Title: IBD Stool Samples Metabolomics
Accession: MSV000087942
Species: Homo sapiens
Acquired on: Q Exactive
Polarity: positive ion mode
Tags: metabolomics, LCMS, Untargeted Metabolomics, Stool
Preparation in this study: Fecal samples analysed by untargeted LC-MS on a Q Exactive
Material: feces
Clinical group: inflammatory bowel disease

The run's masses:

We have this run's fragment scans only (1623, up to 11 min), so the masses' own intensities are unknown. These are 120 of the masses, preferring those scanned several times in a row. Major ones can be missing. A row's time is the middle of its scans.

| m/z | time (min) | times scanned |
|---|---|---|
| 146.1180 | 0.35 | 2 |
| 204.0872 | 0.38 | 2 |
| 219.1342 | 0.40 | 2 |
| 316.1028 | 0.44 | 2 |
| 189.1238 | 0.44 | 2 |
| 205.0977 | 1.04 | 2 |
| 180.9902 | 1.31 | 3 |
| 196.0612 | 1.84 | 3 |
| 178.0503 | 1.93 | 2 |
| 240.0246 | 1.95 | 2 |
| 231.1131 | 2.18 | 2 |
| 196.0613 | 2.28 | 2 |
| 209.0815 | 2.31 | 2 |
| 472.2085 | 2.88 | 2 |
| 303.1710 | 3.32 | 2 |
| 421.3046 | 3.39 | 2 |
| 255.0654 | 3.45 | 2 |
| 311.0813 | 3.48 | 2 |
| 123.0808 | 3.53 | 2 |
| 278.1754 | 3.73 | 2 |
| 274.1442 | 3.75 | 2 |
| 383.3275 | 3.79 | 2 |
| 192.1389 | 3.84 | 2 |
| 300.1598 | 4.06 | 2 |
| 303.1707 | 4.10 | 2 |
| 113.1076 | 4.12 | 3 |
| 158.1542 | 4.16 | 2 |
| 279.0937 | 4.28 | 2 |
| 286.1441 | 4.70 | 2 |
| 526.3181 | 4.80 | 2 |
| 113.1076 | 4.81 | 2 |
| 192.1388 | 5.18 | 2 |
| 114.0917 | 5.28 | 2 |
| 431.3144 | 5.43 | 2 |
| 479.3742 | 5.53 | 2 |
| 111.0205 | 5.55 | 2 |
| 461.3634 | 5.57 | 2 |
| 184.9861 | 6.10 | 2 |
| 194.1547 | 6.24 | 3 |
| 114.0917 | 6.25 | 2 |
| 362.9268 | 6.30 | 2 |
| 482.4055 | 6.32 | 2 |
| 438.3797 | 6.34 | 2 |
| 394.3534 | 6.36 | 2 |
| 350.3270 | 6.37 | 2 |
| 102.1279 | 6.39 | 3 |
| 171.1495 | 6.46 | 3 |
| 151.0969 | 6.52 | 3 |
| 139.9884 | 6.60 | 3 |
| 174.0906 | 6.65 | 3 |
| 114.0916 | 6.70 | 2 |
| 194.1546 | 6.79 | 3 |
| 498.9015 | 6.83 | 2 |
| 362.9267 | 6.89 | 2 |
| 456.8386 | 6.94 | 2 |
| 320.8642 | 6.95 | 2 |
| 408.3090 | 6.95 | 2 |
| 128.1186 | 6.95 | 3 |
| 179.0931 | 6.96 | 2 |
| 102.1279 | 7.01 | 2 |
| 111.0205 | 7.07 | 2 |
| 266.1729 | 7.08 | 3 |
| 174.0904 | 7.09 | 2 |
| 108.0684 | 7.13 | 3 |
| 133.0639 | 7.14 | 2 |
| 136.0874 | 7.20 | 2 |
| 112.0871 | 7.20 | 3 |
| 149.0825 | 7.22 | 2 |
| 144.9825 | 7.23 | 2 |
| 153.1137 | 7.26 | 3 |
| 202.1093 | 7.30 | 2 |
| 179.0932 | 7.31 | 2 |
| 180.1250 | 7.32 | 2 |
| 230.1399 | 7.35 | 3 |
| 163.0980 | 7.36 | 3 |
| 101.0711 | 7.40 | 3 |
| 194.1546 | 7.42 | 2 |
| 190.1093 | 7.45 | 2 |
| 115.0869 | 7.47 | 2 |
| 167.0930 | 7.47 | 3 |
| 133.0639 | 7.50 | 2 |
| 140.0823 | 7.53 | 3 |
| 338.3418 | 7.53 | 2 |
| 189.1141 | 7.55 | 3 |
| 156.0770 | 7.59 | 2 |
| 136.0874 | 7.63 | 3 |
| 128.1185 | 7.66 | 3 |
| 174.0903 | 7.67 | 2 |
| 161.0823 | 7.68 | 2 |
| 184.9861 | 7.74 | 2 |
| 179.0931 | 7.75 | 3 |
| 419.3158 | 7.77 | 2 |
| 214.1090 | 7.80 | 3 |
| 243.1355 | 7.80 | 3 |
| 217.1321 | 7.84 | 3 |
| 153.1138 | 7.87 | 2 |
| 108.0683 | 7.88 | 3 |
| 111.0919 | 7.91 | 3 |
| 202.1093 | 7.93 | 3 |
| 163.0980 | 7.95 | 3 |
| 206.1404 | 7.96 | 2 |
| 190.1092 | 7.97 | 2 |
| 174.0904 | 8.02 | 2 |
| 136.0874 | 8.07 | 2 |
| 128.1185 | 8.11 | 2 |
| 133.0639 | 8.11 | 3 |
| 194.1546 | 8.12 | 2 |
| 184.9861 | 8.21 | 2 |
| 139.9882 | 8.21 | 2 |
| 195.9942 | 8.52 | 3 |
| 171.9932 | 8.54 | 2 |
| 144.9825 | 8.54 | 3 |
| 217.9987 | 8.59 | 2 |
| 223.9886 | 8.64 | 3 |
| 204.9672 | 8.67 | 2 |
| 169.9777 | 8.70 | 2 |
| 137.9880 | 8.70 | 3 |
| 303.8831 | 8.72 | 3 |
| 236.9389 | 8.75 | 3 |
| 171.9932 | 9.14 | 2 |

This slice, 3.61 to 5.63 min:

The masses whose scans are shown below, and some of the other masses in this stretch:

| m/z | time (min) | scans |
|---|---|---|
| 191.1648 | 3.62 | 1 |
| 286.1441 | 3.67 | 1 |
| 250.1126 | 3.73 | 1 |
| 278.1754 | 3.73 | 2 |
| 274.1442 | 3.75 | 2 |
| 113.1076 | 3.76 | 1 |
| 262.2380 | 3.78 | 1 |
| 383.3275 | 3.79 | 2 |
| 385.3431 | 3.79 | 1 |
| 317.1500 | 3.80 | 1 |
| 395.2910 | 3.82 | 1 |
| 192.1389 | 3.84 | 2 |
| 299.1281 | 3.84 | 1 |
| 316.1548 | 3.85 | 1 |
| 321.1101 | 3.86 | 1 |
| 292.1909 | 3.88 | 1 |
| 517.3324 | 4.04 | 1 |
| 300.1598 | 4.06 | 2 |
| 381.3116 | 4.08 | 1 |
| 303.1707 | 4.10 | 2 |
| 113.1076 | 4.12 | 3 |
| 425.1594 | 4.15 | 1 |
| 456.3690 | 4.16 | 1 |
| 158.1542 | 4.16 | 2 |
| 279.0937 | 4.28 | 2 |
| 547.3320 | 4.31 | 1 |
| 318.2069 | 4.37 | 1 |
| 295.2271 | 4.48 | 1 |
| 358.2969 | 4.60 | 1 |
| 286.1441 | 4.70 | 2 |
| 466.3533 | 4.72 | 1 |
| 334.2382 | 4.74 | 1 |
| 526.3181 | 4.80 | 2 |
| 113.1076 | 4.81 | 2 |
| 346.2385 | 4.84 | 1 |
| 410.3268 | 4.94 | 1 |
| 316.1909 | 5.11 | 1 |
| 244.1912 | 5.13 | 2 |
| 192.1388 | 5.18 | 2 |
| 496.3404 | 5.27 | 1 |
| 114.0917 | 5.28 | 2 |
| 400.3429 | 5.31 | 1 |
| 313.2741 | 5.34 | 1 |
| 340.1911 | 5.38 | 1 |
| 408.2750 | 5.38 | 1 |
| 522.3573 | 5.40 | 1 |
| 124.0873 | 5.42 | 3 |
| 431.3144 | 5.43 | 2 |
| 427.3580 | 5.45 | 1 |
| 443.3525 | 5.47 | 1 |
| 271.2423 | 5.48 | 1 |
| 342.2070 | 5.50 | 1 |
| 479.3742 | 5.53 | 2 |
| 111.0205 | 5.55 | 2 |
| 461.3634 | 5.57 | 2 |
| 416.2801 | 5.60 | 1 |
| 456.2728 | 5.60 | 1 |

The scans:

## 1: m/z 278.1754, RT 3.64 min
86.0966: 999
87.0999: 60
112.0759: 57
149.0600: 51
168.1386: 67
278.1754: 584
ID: The ion is C16H24NO3+. Confidence 1.00. Class: Piperidines.
Fragment ions: m/z 278.1754 C16H24NO3+ (precursor) | m/z 168.1386 C10H18NO+ | m/z 149.0600 C9H9O2+ | m/z 112.0759 C6H10NO+ | m/z 86.0966 C5H12N+

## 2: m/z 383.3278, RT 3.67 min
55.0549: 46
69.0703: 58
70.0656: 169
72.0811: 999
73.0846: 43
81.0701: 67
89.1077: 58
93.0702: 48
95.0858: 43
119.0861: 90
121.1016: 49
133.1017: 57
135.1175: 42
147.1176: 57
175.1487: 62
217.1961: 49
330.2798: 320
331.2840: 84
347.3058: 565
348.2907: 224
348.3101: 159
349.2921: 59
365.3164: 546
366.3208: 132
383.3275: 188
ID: Likely formula C22H42N2O3 ([M+H]+, ion C22H43N2O3+). Confidence 0.98.
Fragment ions: m/z 383.3275 C22H43N2O3+ (precursor) | m/z 365.3164 C22H41N2O2+ | m/z 348.2907 C22H38NO2+ | m/z 347.3058 C22H39N2O+ | m/z 330.2798 C22H36NO+ | m/z 175.1487 C13H19+ | m/z 147.1176 C11H15+ | m/z 135.1175 C10H15+ | m/z 133.1017 C10H13+ | m/z 121.1016 C9H13+ | m/z 119.0861 C9H11+ | m/z 95.0858 C7H11+ | m/z 93.0702 C7H9+ | m/z 89.1077 C4H13N2+ | m/z 81.0701 C6H9+ | m/z 72.0811 C4H10N+ | m/z 70.0656 C4H8N+ | m/z 69.0703 C5H9+ | m/z 55.0549 C4H7+

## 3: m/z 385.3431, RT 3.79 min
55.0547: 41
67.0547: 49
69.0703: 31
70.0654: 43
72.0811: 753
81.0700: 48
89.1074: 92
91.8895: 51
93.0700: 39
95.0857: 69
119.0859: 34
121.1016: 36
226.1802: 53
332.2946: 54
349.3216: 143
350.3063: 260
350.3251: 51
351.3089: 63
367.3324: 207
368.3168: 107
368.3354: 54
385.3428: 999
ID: Likely formula C22H44N2O3 ([M+H]+, ion C22H45N2O3+). Confidence 0.93.
Fragment ions: m/z 385.3428 C22H45N2O3+ (precursor) | m/z 368.3168 C22H42NO3+ | m/z 367.3324 C22H43N2O2+ | m/z 350.3063 C22H40NO2+ | m/z 349.3216 C22H41N2O+ | m/z 332.2946 C22H38NO+ | m/z 226.1802 C13H24NO2+ | m/z 121.1016 C9H13+ | m/z 119.0859 C9H11+ | m/z 95.0857 C7H11+ | m/z 93.0700 C7H9+ | m/z 89.1074 C4H13N2+ | m/z 81.0700 C6H9+ | m/z 72.0811 C4H10N+ | m/z 70.0654 C4H8N+ | m/z 69.0703 C5H9+ | m/z 67.0547 C5H7+ | m/z 55.0547 C4H7+

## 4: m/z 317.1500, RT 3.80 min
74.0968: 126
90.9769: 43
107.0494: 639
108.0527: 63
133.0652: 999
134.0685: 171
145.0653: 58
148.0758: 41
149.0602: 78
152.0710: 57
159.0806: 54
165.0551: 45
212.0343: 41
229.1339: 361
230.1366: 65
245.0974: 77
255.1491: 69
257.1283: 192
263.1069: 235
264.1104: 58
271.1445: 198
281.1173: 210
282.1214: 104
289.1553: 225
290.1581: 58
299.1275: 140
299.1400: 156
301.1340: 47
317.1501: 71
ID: The ion is C17H21N2O4+. Confidence 1.00.
Fragment ions: m/z 317.1501 C17H21N2O4+ (precursor) | m/z 299.1400 C17H19N2O3+ | m/z 289.1553 C16H21N2O3+ | m/z 271.1445 C16H19N2O2+ | m/z 257.1283 C15H17N2O2+ | m/z 255.1491 C16H19N2O+ | m/z 229.1339 C14H17N2O+ | m/z 165.0551 C9H9O3+ | m/z 159.0806 C11H11O+ | m/z 152.0710 C8H10NO2+ | m/z 149.0602 C9H9O2+ | m/z 148.0758 C9H10NO+ | m/z 145.0653 C10H9O+ | m/z 133.0652 C9H9O+ | m/z 107.0494 C7H7O+ | m/z 74.0968 C4H12N+

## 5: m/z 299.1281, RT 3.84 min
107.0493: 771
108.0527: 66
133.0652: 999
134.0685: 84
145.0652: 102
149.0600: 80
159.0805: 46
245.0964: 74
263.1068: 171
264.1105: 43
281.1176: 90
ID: Enterolactone, C18H18O4, [M+H]+, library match (level 2). SMILES O=C1OCC(Cc2cccc(O)c2)C1Cc1cccc(O)c1.
Fragment ions: m/z 281.1176 C18H17O3+ | m/z 263.1068 C18H15O2+ | m/z 245.0964 C18H13O+ | m/z 159.0805 C11H11O+ | m/z 149.0600 C9H9O2+ | m/z 145.0652 C10H9O+ | m/z 133.0652 C9H9O+ | m/z 107.0493 C7H7O+ (piece *Cc1cccc(O)c1)

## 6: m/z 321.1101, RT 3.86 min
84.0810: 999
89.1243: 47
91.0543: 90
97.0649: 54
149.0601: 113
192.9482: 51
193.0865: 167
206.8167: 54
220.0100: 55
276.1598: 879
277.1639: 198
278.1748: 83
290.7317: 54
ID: Comes out with scan 5, and together they fit one molecule, C18H18O4, as [M+H]+ there and [M+Na]+ here. From this scan alone: Fragments with one fitting formula: 97.0649 C6H9O+, 91.0543 C7H7+, 84.0810 C5H10N+. Often a marker: 84.0810 (lysine or pipecolate immonium); isomers are possible. No formula scored well. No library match.

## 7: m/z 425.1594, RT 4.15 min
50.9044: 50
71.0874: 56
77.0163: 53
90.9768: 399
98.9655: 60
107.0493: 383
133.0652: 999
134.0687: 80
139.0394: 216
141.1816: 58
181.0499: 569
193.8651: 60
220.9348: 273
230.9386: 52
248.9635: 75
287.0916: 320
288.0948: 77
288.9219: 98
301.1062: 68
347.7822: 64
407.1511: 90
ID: Best ion formula, uncertain: C24H25O7+. Confidence 0.54.
Fragment ions: m/z 407.1511 C24H23O6+ | m/z 287.0916 C16H15O5+ | m/z 181.0499 C9H9O4+ | m/z 139.0394 C7H7O3+ | m/z 133.0652 C9H9O+ | m/z 107.0493 C7H7O+

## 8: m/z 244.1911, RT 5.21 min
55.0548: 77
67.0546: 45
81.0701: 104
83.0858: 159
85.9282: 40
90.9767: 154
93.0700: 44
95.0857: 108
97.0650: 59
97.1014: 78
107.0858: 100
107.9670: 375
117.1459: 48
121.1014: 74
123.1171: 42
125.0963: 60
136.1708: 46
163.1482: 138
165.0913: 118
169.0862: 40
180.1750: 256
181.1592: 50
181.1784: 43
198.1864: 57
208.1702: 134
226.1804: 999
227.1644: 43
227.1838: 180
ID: Likely formula C13H25NO3 ([M+H]+, ion C13H26NO3+). Confidence 0.95.
Fragment ions: m/z 227.1644 C13H23O3+ | m/z 226.1804 C13H24NO2+ | m/z 208.1702 C13H22NO+ | m/z 198.1864 C12H24NO+ | m/z 181.1592 C12H21O+ | m/z 180.1750 C12H22N+ | m/z 163.1482 C12H19+ | m/z 125.0963 C8H13O+ | m/z 123.1171 C9H15+ | m/z 121.1014 C9H13+ | m/z 107.0858 C8H11+ | m/z 97.1014 C7H13+ | m/z 97.0650 C6H9O+ | m/z 95.0857 C7H11+ | m/z 93.0700 C7H9+ | m/z 83.0858 C6H11+ | m/z 81.0701 C6H9+ | m/z 67.0546 C5H7+ | m/z 55.0548 C4H7+
Possible structures for C13H25NO3 [M+H]+ (probability): 13-amino-13-oxotridecanoic acid, NC(=O)CCCCCCCCCCCC(=O)O (in silico), p=0.13 | N-Undecanoylglycine, CCCCCCCCCCC(=O)NCC(=O)O, p=0.05 | other, p=0.82

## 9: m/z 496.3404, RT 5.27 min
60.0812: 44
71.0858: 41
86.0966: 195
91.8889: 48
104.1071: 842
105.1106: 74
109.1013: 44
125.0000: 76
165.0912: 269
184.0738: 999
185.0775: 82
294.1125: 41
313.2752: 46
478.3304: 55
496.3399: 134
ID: Lipid: LPC 16:0 (C24H50NO7P, [M+H]+).
Fragment ions: m/z 496.3399 C24H51NO7P+ (precursor) | m/z 478.3304 C24H49NO6P+ | m/z 313.2752 C19H37O3+ | m/z 184.0738 C5H15NO4P+ | m/z 165.0912 C10H13O2+ | m/z 125.0000 C2H6O4P+ | m/z 109.1013 C8H13+ | m/z 104.1071 C5H14NO+ | m/z 86.0966 C5H12N+ | m/z 71.0858 C5H11+ | m/z 60.0812 C3H10N+

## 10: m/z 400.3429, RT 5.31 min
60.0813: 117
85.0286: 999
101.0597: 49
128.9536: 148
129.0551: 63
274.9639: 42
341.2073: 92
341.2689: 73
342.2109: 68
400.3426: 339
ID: Lipid: CAR 16:0 (C23H45NO4, [M+H]+).
Fragment ions: m/z 400.3426 C23H46NO4+ (precursor) | m/z 341.2689 C20H37O4+ | m/z 129.0551 C6H9O3+ | m/z 101.0597 C5H9O2+ | m/z 85.0286 C4H5O2+ | m/z 60.0813 C3H10N+

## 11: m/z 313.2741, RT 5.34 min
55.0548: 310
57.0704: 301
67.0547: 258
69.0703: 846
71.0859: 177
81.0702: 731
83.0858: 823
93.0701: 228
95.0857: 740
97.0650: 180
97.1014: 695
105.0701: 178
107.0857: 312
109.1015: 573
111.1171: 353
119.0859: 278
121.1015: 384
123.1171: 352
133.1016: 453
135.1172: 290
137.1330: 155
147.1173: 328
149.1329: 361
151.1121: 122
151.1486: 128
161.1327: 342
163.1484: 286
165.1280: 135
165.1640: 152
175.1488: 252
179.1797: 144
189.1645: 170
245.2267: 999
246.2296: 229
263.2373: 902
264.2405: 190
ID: The ion is C19H37O3+. Confidence 1.00. Class: Fatty Acyls.
Fragment ions: m/z 263.2373 C18H31O+ | m/z 245.2267 C18H29+ | m/z 179.1797 C13H23+ | m/z 165.1640 C12H21+ | m/z 165.1280 C11H17O+ | m/z 163.1484 C12H19+ | m/z 161.1327 C12H17+ | m/z 151.1486 C11H19+ | m/z 151.1121 C10H15O+ | m/z 149.1329 C11H17+ | m/z 147.1173 C11H15+ | m/z 137.1330 C10H17+ | m/z 135.1172 C10H15+ | m/z 133.1016 C10H13+ | m/z 123.1171 C9H15+ | m/z 121.1015 C9H13+ | m/z 119.0859 C9H11+ | m/z 111.1171 C8H15+ | m/z 109.1015 C8H13+ | m/z 107.0857 C8H11+ | m/z 105.0701 C8H9+ | m/z 97.1014 C7H13+ | m/z 97.0650 C6H9O+ | m/z 95.0857 C7H11+ | m/z 93.0701 C7H9+ | m/z 83.0858 C6H11+ | m/z 81.0702 C6H9+ | m/z 71.0859 C5H11+ | m/z 69.0703 C5H9+ | m/z 67.0547 C5H7+ | m/z 57.0704 C4H9+ | m/z 55.0548 C4H7+

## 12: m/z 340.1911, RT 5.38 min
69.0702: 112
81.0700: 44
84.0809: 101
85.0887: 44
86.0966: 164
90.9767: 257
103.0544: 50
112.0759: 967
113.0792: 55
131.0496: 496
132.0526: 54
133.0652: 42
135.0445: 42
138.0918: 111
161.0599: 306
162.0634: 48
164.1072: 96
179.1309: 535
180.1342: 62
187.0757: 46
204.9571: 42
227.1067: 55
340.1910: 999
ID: The ion is C21H26NO3+. Confidence 0.99.
Fragment ions: m/z 340.1910 C21H26NO3+ (precursor) | m/z 227.1067 C15H15O2+ | m/z 187.0757 C12H11O2+ | m/z 179.1309 C11H17NO+• | m/z 164.1072 C10H14NO+ | m/z 161.0599 C10H9O2+ | m/z 138.0918 C8H12NO+ | m/z 135.0445 C8H7O2+ | m/z 133.0652 C9H9O+ | m/z 131.0496 C9H7O+ | m/z 112.0759 C6H10NO+ | m/z 103.0544 C8H7+ | m/z 86.0966 C5H12N+ | m/z 84.0809 C5H10N+ | m/z 81.0700 C6H9+ | m/z 69.0702 C5H9+

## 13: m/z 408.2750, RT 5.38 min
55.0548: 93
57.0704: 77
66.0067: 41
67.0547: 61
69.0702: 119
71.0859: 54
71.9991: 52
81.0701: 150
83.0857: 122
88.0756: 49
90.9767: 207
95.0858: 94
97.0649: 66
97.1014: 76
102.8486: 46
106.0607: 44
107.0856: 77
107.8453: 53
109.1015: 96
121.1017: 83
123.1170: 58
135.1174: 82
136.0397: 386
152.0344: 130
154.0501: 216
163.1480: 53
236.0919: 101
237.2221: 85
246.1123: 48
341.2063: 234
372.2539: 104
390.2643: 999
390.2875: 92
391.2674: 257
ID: The ion is C23H38NO5+. Confidence 1.00.
Fragment ions: m/z 390.2643 C23H36NO4+ | m/z 372.2539 C23H34NO3+ | m/z 237.2221 C16H29O+ | m/z 236.0919 C12H14NO4+ | m/z 163.1480 C12H19+ | m/z 154.0501 C7H8NO3+ | m/z 152.0344 C7H6NO3+ | m/z 136.0397 C7H6NO2+ | m/z 135.1174 C10H15+ | m/z 123.1170 C9H15+ | m/z 121.1017 C9H13+ | m/z 109.1015 C8H13+ | m/z 107.0856 C8H11+ | m/z 97.1014 C7H13+ | m/z 97.0649 C6H9O+ | m/z 95.0858 C7H11+ | m/z 88.0756 C4H10NO+ | m/z 83.0857 C6H11+ | m/z 81.0701 C6H9+ | m/z 71.0859 C5H11+ | m/z 69.0702 C5H9+ | m/z 67.0547 C5H7+ | m/z 57.0704 C4H9+ | m/z 55.0548 C4H7+

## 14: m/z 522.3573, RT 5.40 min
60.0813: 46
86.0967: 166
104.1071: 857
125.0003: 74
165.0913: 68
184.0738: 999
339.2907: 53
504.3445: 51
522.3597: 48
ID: Lipid: LPC 18:1 (C26H52NO7P, [M+H]+).
Fragment ions: m/z 522.3597 C26H53NO7P+ (precursor) | m/z 504.3445 C26H51NO6P+ | m/z 339.2907 C21H39O3+ | m/z 184.0738 C5H15NO4P+ | m/z 165.0913 C10H13O2+ | m/z 125.0003 C2H6O4P+ | m/z 104.1071 C5H14NO+ | m/z 86.0967 C5H12N+ | m/z 60.0813 C3H10N+

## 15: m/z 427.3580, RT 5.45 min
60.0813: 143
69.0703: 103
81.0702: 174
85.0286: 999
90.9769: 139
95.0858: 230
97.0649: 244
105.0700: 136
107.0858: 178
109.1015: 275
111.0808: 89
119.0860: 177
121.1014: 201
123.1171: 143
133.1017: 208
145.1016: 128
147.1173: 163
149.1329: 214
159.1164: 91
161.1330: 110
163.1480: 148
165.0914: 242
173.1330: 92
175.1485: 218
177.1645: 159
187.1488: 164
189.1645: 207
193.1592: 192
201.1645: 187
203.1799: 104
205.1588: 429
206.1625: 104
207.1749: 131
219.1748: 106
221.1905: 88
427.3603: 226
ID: The ion is C29H47O2+. This ion alone may not settle the call. Confidence 0.94.
Fragment ions: m/z 427.3603 C29H47O2+ (precursor) | m/z 221.1905 C15H25O+ | m/z 219.1748 C15H23O+ | m/z 207.1749 C14H23O+ | m/z 205.1588 C14H21O+ | m/z 203.1799 C15H23+ | m/z 201.1645 C15H21+ | m/z 193.1592 C13H21O+ | m/z 189.1645 C14H21+ | m/z 187.1488 C14H19+ | m/z 177.1645 C13H21+ | m/z 175.1485 C13H19+ | m/z 173.1330 C13H17+ | m/z 165.0914 C10H13O2+ | m/z 163.1480 C12H19+ | m/z 161.1330 C12H17+ | m/z 159.1164 C12H15+ | m/z 149.1329 C11H17+ | m/z 147.1173 C11H15+ | m/z 145.1016 C11H13+ | m/z 133.1017 C10H13+ | m/z 123.1171 C9H15+ | m/z 121.1014 C9H13+ | m/z 119.0860 C9H11+ | m/z 111.0808 C7H11O+ | m/z 109.1015 C8H13+ | m/z 107.0858 C8H11+ | m/z 105.0700 C8H9+ | m/z 97.0649 C6H9O+ | m/z 95.0858 C7H11+ | m/z 85.0286 C4H5O2+ | m/z 81.0702 C6H9+ | m/z 69.0703 C5H9+

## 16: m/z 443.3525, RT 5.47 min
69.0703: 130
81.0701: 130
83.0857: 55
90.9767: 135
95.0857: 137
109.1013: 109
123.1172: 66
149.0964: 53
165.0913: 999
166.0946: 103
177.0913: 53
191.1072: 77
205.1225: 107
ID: The ion is C29H47O3+. Confidence 1.00. Class: Prenol lipids.
Fragment ions: m/z 205.1225 C13H17O2+ | m/z 191.1072 C12H15O2+ | m/z 177.0913 C11H13O2+ | m/z 165.0913 C10H13O2+ | m/z 149.0964 C10H13O+ | m/z 123.1172 C9H15+ | m/z 109.1013 C8H13+ | m/z 95.0857 C7H11+ | m/z 83.0857 C6H11+ | m/z 81.0701 C6H9+ | m/z 69.0703 C5H9+

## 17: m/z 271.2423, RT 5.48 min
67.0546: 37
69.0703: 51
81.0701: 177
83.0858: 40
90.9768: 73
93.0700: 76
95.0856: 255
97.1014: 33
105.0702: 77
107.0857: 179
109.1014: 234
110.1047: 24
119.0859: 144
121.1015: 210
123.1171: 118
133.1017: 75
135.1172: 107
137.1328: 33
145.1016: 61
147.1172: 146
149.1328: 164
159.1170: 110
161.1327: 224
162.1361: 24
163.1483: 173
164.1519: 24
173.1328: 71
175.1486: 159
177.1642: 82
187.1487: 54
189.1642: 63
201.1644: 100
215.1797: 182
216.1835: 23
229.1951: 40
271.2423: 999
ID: The ion is C20H31+. Confidence 1.00.
Fragment ions: m/z 271.2423 C20H31+ (precursor) | m/z 229.1951 C17H25+ | m/z 215.1797 C16H23+ | m/z 201.1644 C15H21+ | m/z 189.1642 C14H21+ | m/z 187.1487 C14H19+ | m/z 177.1642 C13H21+ | m/z 175.1486 C13H19+ | m/z 173.1328 C13H17+ | m/z 163.1483 C12H19+ | m/z 161.1327 C12H17+ | m/z 159.1170 C12H15+ | m/z 149.1328 C11H17+ | m/z 147.1172 C11H15+ | m/z 145.1016 C11H13+ | m/z 137.1328 C10H17+ | m/z 135.1172 C10H15+ | m/z 133.1017 C10H13+ | m/z 123.1171 C9H15+ | m/z 121.1015 C9H13+ | m/z 119.0859 C9H11+ | m/z 109.1014 C8H13+ | m/z 107.0857 C8H11+ | m/z 105.0702 C8H9+ | m/z 97.1014 C7H13+ | m/z 95.0856 C7H11+ | m/z 93.0700 C7H9+ | m/z 83.0858 C6H11+ | m/z 81.0701 C6H9+ | m/z 69.0703 C5H9+ | m/z 67.0546 C5H7+

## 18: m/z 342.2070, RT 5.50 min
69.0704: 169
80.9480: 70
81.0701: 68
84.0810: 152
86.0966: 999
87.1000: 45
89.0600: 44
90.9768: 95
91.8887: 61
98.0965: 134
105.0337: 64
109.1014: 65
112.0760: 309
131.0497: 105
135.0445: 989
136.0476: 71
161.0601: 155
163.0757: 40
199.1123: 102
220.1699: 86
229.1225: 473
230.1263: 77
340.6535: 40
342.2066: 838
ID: [M+H]+ of C21H27NO3. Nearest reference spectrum Pipernonaline, O=C(C=CCCCCC=Cc1ccc2c(c1)OCO2)N1CCCCC1; the fit is partial, so an isomer is as likely.
Fragment ions: m/z 342.2066 C21H28NO3+ (precursor) | m/z 229.1225 C15H17O2+ | m/z 220.1699 C14H22NO+ | m/z 199.1123 C14H15O+ | m/z 161.0601 C10H9O2+ | m/z 135.0445 C8H7O2+ | m/z 131.0497 C9H7O+ | m/z 112.0760 C6H10NO+ | m/z 98.0965 C6H12N+ | m/z 86.0966 C5H12N+ | m/z 84.0810 C5H10N+ | m/z 81.0701 C6H9+ | m/z 69.0704 C5H9+

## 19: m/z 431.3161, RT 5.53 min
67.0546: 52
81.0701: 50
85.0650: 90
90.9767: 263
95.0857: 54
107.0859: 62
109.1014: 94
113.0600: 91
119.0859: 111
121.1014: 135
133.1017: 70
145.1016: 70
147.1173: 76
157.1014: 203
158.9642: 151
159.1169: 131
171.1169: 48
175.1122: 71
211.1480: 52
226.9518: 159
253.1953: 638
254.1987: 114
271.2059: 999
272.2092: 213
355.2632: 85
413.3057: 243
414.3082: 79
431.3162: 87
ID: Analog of diosgenin (CC1CCC2(OC1)OC1CC3C4CC=C5CC(O)CCC5(C)C4CCC3(C)C1C2C); mass difference +15.9949, +O. Likely C27H42O4, observed as [M+H]+. Treat the relationship as a lead only.
Fragment ions: m/z 431.3162 C27H43O4+ (precursor) | m/z 271.2059 C19H27O+ | m/z 253.1953 C19H25+ | m/z 211.1480 C16H19+ | m/z 175.1122 C12H15O+ | m/z 171.1169 C13H15+ | m/z 159.1169 C12H15+ | m/z 157.1014 C12H13+ | m/z 147.1173 C11H15+ | m/z 145.1016 C11H13+ | m/z 133.1017 C10H13+ | m/z 121.1014 C9H13+ | m/z 119.0859 C9H11+ | m/z 109.1014 C8H13+ | m/z 107.0859 C8H11+ | m/z 95.0857 C7H11+ | m/z 81.0701 C6H9+

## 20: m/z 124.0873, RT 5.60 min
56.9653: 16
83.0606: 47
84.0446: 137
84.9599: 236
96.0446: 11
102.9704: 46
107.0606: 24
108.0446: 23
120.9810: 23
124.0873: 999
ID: Best ion formula, uncertain: C6H10N3+. This spectrum alone may not be enough to confirm it.

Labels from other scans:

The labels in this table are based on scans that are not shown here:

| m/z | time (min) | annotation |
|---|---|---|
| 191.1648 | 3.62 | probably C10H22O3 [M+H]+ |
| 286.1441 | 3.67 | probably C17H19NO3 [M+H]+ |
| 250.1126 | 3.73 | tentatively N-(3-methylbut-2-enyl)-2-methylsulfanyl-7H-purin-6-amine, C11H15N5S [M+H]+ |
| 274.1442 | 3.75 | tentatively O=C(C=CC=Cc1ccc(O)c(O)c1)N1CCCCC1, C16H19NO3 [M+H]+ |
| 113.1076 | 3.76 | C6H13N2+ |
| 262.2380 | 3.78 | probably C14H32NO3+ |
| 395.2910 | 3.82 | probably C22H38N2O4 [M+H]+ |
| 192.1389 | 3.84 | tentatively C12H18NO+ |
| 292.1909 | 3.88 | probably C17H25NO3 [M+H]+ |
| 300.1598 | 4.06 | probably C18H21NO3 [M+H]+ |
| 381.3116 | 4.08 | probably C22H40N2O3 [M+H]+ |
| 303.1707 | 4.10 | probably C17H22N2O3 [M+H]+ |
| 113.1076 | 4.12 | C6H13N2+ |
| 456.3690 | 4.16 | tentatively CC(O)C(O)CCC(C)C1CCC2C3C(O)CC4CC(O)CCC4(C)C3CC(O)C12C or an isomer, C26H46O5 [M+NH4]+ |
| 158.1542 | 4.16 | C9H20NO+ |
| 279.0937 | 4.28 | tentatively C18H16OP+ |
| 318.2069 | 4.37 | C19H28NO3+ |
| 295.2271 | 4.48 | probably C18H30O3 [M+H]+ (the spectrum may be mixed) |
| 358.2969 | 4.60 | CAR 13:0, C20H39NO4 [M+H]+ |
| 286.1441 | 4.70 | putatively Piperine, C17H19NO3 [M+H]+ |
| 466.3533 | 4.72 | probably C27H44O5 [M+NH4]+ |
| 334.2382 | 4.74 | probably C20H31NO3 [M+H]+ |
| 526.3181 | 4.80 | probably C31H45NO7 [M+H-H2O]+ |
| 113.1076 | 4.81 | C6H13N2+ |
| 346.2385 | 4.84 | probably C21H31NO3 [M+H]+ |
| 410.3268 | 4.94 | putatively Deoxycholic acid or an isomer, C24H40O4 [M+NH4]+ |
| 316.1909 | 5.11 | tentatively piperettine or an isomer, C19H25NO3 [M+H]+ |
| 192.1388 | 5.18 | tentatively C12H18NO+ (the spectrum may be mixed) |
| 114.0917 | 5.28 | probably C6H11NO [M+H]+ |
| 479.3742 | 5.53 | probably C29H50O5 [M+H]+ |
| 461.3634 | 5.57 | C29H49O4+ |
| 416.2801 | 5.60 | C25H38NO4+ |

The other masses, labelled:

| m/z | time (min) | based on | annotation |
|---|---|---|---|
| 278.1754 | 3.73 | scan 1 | C16H24NO3+ |
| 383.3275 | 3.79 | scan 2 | probably C22H42N2O3 [M+H]+ |
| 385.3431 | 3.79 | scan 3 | probably C22H44N2O3 [M+H]+ |
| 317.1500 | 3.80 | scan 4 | C17H21N2O4+ |
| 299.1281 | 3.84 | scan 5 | putatively Enterolactone, C18H18O4 [M+H]+ |
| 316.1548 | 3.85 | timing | probably [M+NH4]+ of the molecule that gives 299.1281 (putatively Enterolactone) |
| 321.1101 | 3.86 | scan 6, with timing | probably [M+Na]+ of the molecule that gives 299.1281 (putatively Enterolactone) |
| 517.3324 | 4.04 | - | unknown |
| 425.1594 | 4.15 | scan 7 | tentatively C24H25O7+ |
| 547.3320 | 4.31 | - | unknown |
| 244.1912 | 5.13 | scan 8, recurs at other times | probably C13H25NO3 [M+H]+ (perhaps background, or a peak's tail) |
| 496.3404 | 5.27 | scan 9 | LPC 16:0, C24H50NO7P [M+H]+ |
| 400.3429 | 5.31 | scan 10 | CAR 16:0, C23H45NO4 [M+H]+ |
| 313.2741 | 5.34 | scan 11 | C19H37O3+ |
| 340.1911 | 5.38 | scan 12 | C21H26NO3+ |
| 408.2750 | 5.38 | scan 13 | C23H38NO5+ |
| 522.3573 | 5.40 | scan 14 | LPC 18:1, C26H52NO7P [M+H]+ |
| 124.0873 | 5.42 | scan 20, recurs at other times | tentatively C6H10N3+ (perhaps background, or a peak's tail) |
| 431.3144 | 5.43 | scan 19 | probably C27H42O4 [M+H]+ |
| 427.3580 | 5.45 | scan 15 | probably C29H47O2+ |
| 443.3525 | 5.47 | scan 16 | C29H47O3+ |
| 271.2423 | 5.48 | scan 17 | C20H31+ |
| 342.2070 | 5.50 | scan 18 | tentatively Pipernonaline or an isomer, C21H27NO3 [M+H]+ |
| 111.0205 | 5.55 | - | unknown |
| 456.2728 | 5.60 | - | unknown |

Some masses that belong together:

- At 3.84 min, 3 masses probably come from one molecule, putatively Enterolactone (C18H18O4): 299.1281 [M+H]+, 321.1101 [M+Na]+ and 316.1548 [M+NH4]+.